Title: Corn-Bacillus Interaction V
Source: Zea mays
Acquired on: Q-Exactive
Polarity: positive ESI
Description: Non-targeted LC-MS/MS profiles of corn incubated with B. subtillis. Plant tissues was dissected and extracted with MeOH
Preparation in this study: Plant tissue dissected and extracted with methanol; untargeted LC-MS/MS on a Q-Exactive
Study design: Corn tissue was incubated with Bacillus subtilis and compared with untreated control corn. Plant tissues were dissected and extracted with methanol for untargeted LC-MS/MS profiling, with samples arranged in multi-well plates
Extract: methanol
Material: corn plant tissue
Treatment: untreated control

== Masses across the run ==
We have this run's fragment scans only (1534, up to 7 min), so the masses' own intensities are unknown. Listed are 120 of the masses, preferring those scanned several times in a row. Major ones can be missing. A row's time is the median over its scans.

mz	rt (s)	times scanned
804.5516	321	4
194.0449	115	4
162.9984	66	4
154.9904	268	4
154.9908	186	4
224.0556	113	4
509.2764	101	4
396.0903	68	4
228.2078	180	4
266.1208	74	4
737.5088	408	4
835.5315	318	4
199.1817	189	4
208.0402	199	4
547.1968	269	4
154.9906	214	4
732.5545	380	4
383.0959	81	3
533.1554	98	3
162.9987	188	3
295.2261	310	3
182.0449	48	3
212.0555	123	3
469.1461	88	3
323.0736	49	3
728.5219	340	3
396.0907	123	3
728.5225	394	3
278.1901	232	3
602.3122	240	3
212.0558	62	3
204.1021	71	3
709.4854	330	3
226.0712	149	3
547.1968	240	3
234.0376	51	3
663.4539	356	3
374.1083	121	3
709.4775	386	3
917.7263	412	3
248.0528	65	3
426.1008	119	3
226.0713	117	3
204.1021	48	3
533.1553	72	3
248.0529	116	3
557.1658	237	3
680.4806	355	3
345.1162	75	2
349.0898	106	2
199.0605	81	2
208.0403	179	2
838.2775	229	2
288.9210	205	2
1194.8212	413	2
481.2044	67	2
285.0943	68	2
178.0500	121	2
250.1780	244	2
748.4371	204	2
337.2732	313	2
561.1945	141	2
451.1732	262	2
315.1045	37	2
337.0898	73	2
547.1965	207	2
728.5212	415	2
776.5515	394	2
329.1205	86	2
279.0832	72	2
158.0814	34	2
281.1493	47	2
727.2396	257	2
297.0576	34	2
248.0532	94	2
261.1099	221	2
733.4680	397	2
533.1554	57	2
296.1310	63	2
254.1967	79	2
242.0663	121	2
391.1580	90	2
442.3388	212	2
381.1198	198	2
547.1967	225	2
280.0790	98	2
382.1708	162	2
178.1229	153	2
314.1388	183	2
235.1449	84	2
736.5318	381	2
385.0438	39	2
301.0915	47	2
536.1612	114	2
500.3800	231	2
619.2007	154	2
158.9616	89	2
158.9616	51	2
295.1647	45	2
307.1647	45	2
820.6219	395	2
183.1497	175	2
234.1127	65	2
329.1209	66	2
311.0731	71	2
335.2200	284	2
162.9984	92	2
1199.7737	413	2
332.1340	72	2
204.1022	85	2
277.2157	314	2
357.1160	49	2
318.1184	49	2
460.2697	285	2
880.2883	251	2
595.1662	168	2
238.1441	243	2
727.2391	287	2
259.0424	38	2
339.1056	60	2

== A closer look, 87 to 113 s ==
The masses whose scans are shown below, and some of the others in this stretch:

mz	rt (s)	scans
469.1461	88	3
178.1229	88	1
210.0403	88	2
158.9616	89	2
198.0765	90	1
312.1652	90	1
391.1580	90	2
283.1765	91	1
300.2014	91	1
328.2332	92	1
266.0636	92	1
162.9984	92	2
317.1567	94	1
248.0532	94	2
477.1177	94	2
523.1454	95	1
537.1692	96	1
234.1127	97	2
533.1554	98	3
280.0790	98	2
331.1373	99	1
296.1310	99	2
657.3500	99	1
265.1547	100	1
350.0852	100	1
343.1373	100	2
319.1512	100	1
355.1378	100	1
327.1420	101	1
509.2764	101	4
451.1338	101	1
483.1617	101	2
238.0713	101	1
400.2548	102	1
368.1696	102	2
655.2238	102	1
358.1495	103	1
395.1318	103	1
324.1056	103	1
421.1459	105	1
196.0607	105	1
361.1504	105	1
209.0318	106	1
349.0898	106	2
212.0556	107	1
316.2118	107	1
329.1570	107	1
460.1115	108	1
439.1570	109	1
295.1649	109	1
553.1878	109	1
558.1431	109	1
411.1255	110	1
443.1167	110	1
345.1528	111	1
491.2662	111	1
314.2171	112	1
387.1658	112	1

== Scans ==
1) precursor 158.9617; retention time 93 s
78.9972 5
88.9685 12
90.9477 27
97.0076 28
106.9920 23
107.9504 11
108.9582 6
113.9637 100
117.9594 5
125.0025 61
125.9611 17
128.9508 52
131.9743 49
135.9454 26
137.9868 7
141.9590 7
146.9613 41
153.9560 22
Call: Reads as salt cluster ion. Confidence 0.80.

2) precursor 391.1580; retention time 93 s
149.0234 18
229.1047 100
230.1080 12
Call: Best ion formula, uncertain: C15H28NaO10+. Confidence 0.57.
Peaks: 149.0234 C8H5O3+; 229.1047 C9H18NaO5+

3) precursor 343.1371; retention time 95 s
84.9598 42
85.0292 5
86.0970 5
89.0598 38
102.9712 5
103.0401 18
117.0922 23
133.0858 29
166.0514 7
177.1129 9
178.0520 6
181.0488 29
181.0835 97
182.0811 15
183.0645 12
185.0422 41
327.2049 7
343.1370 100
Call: Best ion formula, uncertain: C16H23O8+. Another ion of the same compound would help confirm this.

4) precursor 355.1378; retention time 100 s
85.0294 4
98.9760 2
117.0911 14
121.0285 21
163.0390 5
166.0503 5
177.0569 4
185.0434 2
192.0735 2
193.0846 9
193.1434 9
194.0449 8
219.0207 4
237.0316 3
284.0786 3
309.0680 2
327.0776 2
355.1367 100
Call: Probably not a sample metabolite as such: calcium adduct ion, CaC15H27N2O3S+. Confidence 0.52.

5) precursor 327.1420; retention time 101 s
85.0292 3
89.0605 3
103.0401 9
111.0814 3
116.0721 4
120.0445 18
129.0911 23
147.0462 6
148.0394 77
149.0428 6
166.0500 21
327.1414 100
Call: Best ion formula, uncertain: C14H24NaO7+. The call may need more than this one scan.

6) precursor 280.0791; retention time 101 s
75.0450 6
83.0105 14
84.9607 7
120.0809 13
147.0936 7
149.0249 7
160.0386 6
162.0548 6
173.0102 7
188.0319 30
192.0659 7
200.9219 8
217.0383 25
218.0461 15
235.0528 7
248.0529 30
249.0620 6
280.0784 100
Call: Best ion formula, uncertain: C11H15NNaO6+. This scan alone may not settle the call. Confidence 0.72.
Peaks: 75.0450 C3H7O2+; 83.0105 C2H4NaO2+; 120.0809 C8H10N+; 160.0386 C9H6NO2+; 162.0548 C9H8NO2+; 188.0319 C8H7NNaO3+ (C3H8O3 lost); 192.0659 C10H10NO3+; 248.0529 C10H11NNaO5+ (CH4O lost); 249.0620 C10H12NNaO5+•; 280.0784 C11H15NNaO6+ precursor

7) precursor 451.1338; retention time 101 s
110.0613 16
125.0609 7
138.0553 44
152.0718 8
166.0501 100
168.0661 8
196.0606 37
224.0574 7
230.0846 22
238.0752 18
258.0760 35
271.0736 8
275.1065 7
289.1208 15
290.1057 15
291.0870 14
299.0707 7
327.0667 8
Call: Low-mass fragments fit 168.0661 C8H10NO3+, 138.0553 C7H8NO2+.

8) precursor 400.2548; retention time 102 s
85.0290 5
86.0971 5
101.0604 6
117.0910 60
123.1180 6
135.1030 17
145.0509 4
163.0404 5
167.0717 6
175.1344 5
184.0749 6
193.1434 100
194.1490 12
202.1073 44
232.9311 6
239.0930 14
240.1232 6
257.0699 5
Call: Low-mass fragments fit 101.0604 C5H9O2+, 86.0971 C5H12N+, 85.0290 C4H5O2+. Candidate ion formulas, none certain: C17H38NO9+, score 0.43.

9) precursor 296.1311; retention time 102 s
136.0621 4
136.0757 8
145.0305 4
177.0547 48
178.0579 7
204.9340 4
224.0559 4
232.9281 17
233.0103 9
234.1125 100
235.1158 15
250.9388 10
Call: Candidate ion formulas, none certain: C15H22NO3S+, score 0.34.

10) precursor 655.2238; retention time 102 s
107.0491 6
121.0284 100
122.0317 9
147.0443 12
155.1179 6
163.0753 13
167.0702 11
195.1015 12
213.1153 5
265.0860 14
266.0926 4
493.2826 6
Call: Best ion formula, uncertain: C30H39O16+. Confidence 0.59.
Peaks: 107.0491 C7H7O+; 121.0284 C7H5O2+; 147.0443 C9H7O2+; 163.0753 C10H11O2+; 167.0702 C9H11O3+; 195.1015 C11H15O3+; 265.0860 C17H13O3+

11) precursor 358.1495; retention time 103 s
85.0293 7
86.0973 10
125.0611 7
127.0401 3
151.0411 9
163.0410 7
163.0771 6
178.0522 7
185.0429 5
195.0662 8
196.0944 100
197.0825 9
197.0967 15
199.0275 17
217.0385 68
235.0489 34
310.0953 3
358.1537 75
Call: Low-mass fragments fit 86.0973 C5H12N+, 85.0293 C4H5O2+.

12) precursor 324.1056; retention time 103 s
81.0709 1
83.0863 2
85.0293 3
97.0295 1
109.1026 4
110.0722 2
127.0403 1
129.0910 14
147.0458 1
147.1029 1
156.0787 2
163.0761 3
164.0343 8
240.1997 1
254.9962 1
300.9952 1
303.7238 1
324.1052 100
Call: Ion C13H19NNaO7+, likely [M+Na]+ of C13H19NO7; structure open. Another ion of the same compound would help confirm this. Confidence 0.89.
Peaks: 83.0863 C6H11+; 85.0293 C4H5O2+; 129.0910 C7H13O2+; 156.0787 C9H11NNa+; 163.0761 C10H11O2+; 164.0343 C8H6NO3+; 324.1052 C13H19NNaO7+ precursor

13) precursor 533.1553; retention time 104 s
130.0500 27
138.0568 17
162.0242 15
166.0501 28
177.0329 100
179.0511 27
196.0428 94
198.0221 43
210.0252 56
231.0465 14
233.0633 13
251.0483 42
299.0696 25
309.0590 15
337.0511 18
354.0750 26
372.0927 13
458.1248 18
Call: Ion C20H29N4O11S+, likely [M+H]+ of C20H28N4O11S; structure open. Confidence 0.80. Likely class: Carboxylic acids and derivatives.
Peaks: 130.0500 C5H8NO3+; 162.0242 C8H6N2S+•; 166.0501 C8H8NO3+; 179.0511 C8H9N3S+•; 196.0428 C9H10NO2S+; 198.0221 C8H8NO3S+; 210.0252 C5H8NO8+; 233.0633 C13H13O2S+; 299.0696 C12H15N2O5S+; 354.0750 C14H16N3O6S+; 372.0927 C15H18NO10+

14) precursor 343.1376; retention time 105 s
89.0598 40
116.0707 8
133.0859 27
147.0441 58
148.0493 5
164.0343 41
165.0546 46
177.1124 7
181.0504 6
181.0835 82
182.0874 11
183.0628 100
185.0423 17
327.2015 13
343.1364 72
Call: Mass differences fit C6H10O5 to 181.0835. Low-mass fragments fit 116.0707 C5H10NO2+, 89.0598 C4H9O2+. Often a marker: 89.0598 (polyethylene glycol unit); isomers are possible.

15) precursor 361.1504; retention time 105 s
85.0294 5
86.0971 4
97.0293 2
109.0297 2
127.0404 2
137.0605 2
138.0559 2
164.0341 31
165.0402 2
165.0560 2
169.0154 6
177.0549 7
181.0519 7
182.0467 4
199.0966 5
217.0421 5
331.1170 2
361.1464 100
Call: Mass differences fit C6H10O5 to 199.0966. Low-mass fragments fit 138.0559 C7H8NO2+, 137.0605 C8H9O2+, 97.0293 C5H5O2+, 86.0971 C5H12N+.

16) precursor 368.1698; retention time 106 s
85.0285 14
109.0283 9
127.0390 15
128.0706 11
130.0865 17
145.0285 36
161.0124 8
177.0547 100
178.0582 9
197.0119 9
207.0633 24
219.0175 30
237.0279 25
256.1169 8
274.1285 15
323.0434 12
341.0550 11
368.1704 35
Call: Best ion formula, uncertain: C18H26NO7+. This scan alone may not settle the call. Confidence 0.60.
Peaks: 85.0285 C4H5O2+; 109.0283 C6H5O2+; 127.0390 C6H7O3+; 128.0706 C6H10NO2+; 130.0865 C6H12NO2+; 145.0285 C9H5O2+; 177.0547 C10H9O3+; 237.0279 C10H7NO6+•; 256.1169 C12H18NO5+; 274.1285 C12H20NO6+ (C6H6O lost); 368.1704 C18H26NO7+ precursor

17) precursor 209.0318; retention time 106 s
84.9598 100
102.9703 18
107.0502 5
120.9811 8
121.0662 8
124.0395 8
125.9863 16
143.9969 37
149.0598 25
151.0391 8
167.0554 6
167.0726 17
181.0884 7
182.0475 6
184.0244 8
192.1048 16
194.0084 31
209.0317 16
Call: Probably not a sample metabolite as such: calcium adduct ion, CaC3H11N3O5+. Confidence 0.58.

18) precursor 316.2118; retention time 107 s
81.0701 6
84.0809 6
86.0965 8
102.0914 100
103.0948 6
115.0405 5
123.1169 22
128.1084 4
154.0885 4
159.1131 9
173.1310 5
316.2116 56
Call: Ion C16H30NO5+, likely [M+H]+ of C16H29NO5; structure open. Confidence 0.90. Likely class: Fatty Acyls.
Peaks: 81.0701 C6H9+; 84.0809 C5H10N+; 86.0965 C5H12N+; 102.0914 C5H12NO+; 123.1169 C9H15+; 316.2116 C16H30NO5+ precursor
Ranked candidates for C16H29NO5 [M+H]+: COC(=O)CCC(=O)OCCN1C(C)(C)CC(O)CC1(C)C (11%); CC1(C)CC(OC(=O)CCCC(=O)O)CC(C)(C)N1CCO (in silico) (3%); COC(=O)CCC(=O)OC1CC(C)(C)N(CCO)C(C)(C)C1 (in silico) (3%); none of these (83%)

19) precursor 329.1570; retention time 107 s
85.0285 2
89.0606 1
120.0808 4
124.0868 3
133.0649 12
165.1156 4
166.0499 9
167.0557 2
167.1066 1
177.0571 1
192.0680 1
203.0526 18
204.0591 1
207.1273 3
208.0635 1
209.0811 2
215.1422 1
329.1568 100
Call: Low-mass fragments fit 124.0868 C6H10N3+, 120.0808 C8H10N+, 89.0606 C4H9O2+, 85.0285 C4H5O2+. Often a marker: 120.0808 (phenylalanine immonium); isomers are possible.

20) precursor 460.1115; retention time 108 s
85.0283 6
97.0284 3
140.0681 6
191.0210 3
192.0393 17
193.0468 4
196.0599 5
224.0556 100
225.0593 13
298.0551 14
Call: Low-mass fragments fit 85.0283 C4H5O2+. Candidate ion formulas, none certain: C22H19N3NaO7+, score 0.16.

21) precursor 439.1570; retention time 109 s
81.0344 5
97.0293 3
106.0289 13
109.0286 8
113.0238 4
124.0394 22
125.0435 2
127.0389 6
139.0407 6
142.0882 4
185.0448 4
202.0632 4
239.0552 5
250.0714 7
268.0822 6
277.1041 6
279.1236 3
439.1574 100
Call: Best ion formula, uncertain: C16H27N2O12+. Another ion of the same compound would help confirm this. Confidence 0.76.
Peaks: 81.0344 C5H5O+; 97.0293 C5H5O2+; 106.0289 C6H4NO+; 109.0286 C6H5O2+; 113.0238 C5H5O3+; 124.0394 C6H6NO2+; 127.0389 C6H7O3+; 185.0448 C8H9O5+; 202.0632 C12H10O3+•; 239.0552 C11H11O6+; 277.1041 C10H17N2O7+; 279.1236 C15H19O5+; 439.1574 C16H27N2O12+ precursor

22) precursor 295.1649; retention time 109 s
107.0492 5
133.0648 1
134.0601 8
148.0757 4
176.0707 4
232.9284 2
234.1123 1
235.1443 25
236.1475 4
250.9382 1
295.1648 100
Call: [M+H]+ of C15H22N2O4; a weak lead is H-Tyr-Leu-OH, CC(C)CC(NC(=O)C(N)Cc1ccc(O)cc1)C(=O)O or something close to it. This scan alone may not settle the call. Confidence 0.58.
Peaks: 107.0492 C7H7O+; 133.0648 C9H9O+; 134.0601 C8H8NO+; 148.0757 C9H10NO+; 176.0707 C10H10NO2+; 235.1443 C13H19N2O2+ (C2H4O2 lost); 295.1648 C15H23N2O4+ precursor
Ranked candidates for C15H22N2O4 [M+H]+: H-Tyr-Leu-OH, CC(C)CC(NC(=O)C(N)Cc1ccc(O)cc1)C(=O)O (5%); H-Tyr-Ile-OH, CCC(C)C(NC(=O)C(N)Cc1ccc(O)cc1)C(=O)O (5%); CCCCC(NC(=O)C(N)Cc1ccc(O)cc1)C(=O)O (3%); none of these (87%)

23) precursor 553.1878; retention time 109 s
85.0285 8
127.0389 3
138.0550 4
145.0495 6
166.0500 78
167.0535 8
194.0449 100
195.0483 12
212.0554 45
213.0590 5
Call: [M+NH4]+ of C21H29NO15; a weak lead is DIBOA dihexose, COc1ccc2c(c1)OC(OC1OC(CO)C(O)C(OC3OC(CO)C(O)C(O)C3O)C1O)C(=O)N2O or something close to it. Confidence 0.53. Likely class: Benzoxazines.
Peaks: 85.0285 C4H5O2+; 145.0495 C6H9O4+; 166.0500 C8H8NO3+; 194.0449 C9H8NO4+; 212.0554 C9H10NO5+
Ranked candidates for C21H29NO15 [M+NH4]+: DIBOA dihexose, COc1ccc2c(c1)OC(OC1OC(CO)C(O)C(OC3OC(CO)C(O)C(O)C3O)C1O)C(=O)N2O (26%); COc1ccc2c(c1)OC(OC1OC(CO)C(O)C(O)C1O)C(=O)N2OC1OC(CO)C(O)C(O)C1O (13%); COc1ccc2c(c1)OC(OC1OC(COC3OC(CO)C(O)C(O)C3O)C(O)C(O)C1O)C(=O)N2O (in silico) (5%); COc1ccc2c(c1)OC(OC1OC(CO)C(OC3OC(CO)C(O)C(O)C3O)C(O)C1O)C(=O)N2O (in silico) (3%); DIMBOA + O-Hex-Hex, COc1ccc2c(c1)OC(OC1OC(CO)C(O)C(O)C1OC1OC(CO)C(O)C(O)C1O)C(=O)N2O (in silico) (3%); none of these (50%)

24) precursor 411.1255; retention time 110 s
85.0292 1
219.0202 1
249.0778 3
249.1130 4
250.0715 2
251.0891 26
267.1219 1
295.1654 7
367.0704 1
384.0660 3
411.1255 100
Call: Best ion formula, uncertain: C17H24NaO10+. This scan alone may not settle the call. Confidence 0.73.
Peaks: 85.0292 C4H5O2+; 249.1130 C14H17O4+; 251.0891 C11H16NaO5+; 411.1255 C17H24NaO10+ precursor

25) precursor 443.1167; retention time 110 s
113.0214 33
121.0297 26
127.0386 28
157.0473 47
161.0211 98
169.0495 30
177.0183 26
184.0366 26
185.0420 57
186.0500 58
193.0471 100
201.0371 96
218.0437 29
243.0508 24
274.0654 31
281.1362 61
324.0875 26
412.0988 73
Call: Unassigned.

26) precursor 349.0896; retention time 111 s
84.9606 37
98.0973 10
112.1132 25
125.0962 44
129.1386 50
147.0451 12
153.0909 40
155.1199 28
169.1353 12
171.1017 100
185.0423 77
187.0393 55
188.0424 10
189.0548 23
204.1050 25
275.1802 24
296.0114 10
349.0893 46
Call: Ion C15H18NaO8+, likely [M+Na]+ of C15H18O8; structure open. Confidence 0.75.
Peaks: 125.0962 C8H13O+; 153.0909 C9H13O2+; 171.1017 C9H15O3+; 185.0423 C6H10NaO5+; 187.0393 C11H7O3+; 189.0548 C11H9O3+; 349.0893 C15H18NaO8+ precursor

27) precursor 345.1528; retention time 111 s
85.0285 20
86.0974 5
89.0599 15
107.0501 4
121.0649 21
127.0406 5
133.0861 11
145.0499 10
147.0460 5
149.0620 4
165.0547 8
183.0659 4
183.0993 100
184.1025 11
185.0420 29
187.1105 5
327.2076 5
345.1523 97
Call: Ion C14H26NaO8+, likely [M+Na]+ of C14H26O8; structure open. Confidence 0.71.
Peaks: 85.0285 C4H5O2+; 89.0599 C4H9O2+; 107.0501 C7H7O+; 121.0649 C8H9O+; 133.0861 C6H13O3+; 145.0499 C6H9O4+; 165.0547 C9H9O3+; 183.0659 C9H11O4+; 183.0993 C8H16NaO3+; 185.0420 C6H10NaO5+; 345.1523 C14H26NaO8+ precursor

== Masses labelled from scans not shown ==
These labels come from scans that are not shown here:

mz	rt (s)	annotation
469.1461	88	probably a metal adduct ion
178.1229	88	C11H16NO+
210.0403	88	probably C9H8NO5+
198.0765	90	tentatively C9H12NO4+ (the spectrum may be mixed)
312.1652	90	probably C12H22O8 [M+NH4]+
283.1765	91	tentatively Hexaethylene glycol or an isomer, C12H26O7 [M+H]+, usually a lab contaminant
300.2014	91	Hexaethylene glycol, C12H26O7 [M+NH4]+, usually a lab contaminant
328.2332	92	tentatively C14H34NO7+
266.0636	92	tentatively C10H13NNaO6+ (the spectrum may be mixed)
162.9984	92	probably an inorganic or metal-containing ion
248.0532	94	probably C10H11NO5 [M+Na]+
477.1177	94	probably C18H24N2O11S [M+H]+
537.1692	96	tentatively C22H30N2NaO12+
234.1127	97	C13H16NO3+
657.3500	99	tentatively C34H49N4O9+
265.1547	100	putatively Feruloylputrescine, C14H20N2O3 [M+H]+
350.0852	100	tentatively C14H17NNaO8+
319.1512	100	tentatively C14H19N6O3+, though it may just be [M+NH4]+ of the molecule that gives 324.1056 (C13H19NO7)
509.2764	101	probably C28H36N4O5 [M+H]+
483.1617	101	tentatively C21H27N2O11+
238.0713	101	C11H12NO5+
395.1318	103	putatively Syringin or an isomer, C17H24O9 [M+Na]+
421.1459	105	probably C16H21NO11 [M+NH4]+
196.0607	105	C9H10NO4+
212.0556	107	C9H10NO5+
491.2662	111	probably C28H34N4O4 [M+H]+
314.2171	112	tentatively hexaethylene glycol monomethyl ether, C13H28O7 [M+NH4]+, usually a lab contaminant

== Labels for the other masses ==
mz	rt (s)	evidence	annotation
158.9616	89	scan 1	probably a salt cluster ion
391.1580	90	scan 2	tentatively C15H28NaO10+
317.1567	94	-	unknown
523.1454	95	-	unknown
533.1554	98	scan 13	probably C20H28N4O11S [M+H]+
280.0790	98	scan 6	tentatively C11H15NNaO6+
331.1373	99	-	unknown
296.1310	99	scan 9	unknown
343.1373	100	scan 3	tentatively C16H23O8+
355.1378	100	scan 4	probably a calcium adduct ion
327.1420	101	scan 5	tentatively C14H24NaO7+
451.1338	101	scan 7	unknown
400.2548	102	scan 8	unknown
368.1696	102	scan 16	tentatively C18H26NO7+
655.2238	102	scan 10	tentatively C30H39O16+
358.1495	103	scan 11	unknown
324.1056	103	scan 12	probably C13H19NO7 [M+Na]+
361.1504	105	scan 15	unknown
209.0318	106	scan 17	probably a calcium adduct ion
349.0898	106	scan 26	probably C15H18O8 [M+Na]+
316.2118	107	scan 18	probably C16H29NO5 [M+H]+
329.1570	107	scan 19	unknown
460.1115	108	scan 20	unknown
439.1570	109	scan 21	tentatively C16H27N2O12+
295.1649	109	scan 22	tentatively H-Tyr-Leu-OH or an isomer, C15H22N2O4 [M+H]+
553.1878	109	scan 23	tentatively DIBOA dihexose or an isomer, C21H29NO15 [M+NH4]+
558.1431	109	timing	probably [M+Na]+ of the molecule that gives 553.1878 (tentatively DIBOA dihexose or an isomer)
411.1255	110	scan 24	tentatively C17H24NaO10+
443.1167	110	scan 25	unknown
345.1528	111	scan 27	probably C14H26O8 [M+Na]+
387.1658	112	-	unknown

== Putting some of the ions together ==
- At 109 s, 2 masses probably come from one molecule, tentatively DIBOA dihexose or an isomer (C21H29NO15): 553.1878 [M+NH4]+ and 558.1431 [M+Na]+.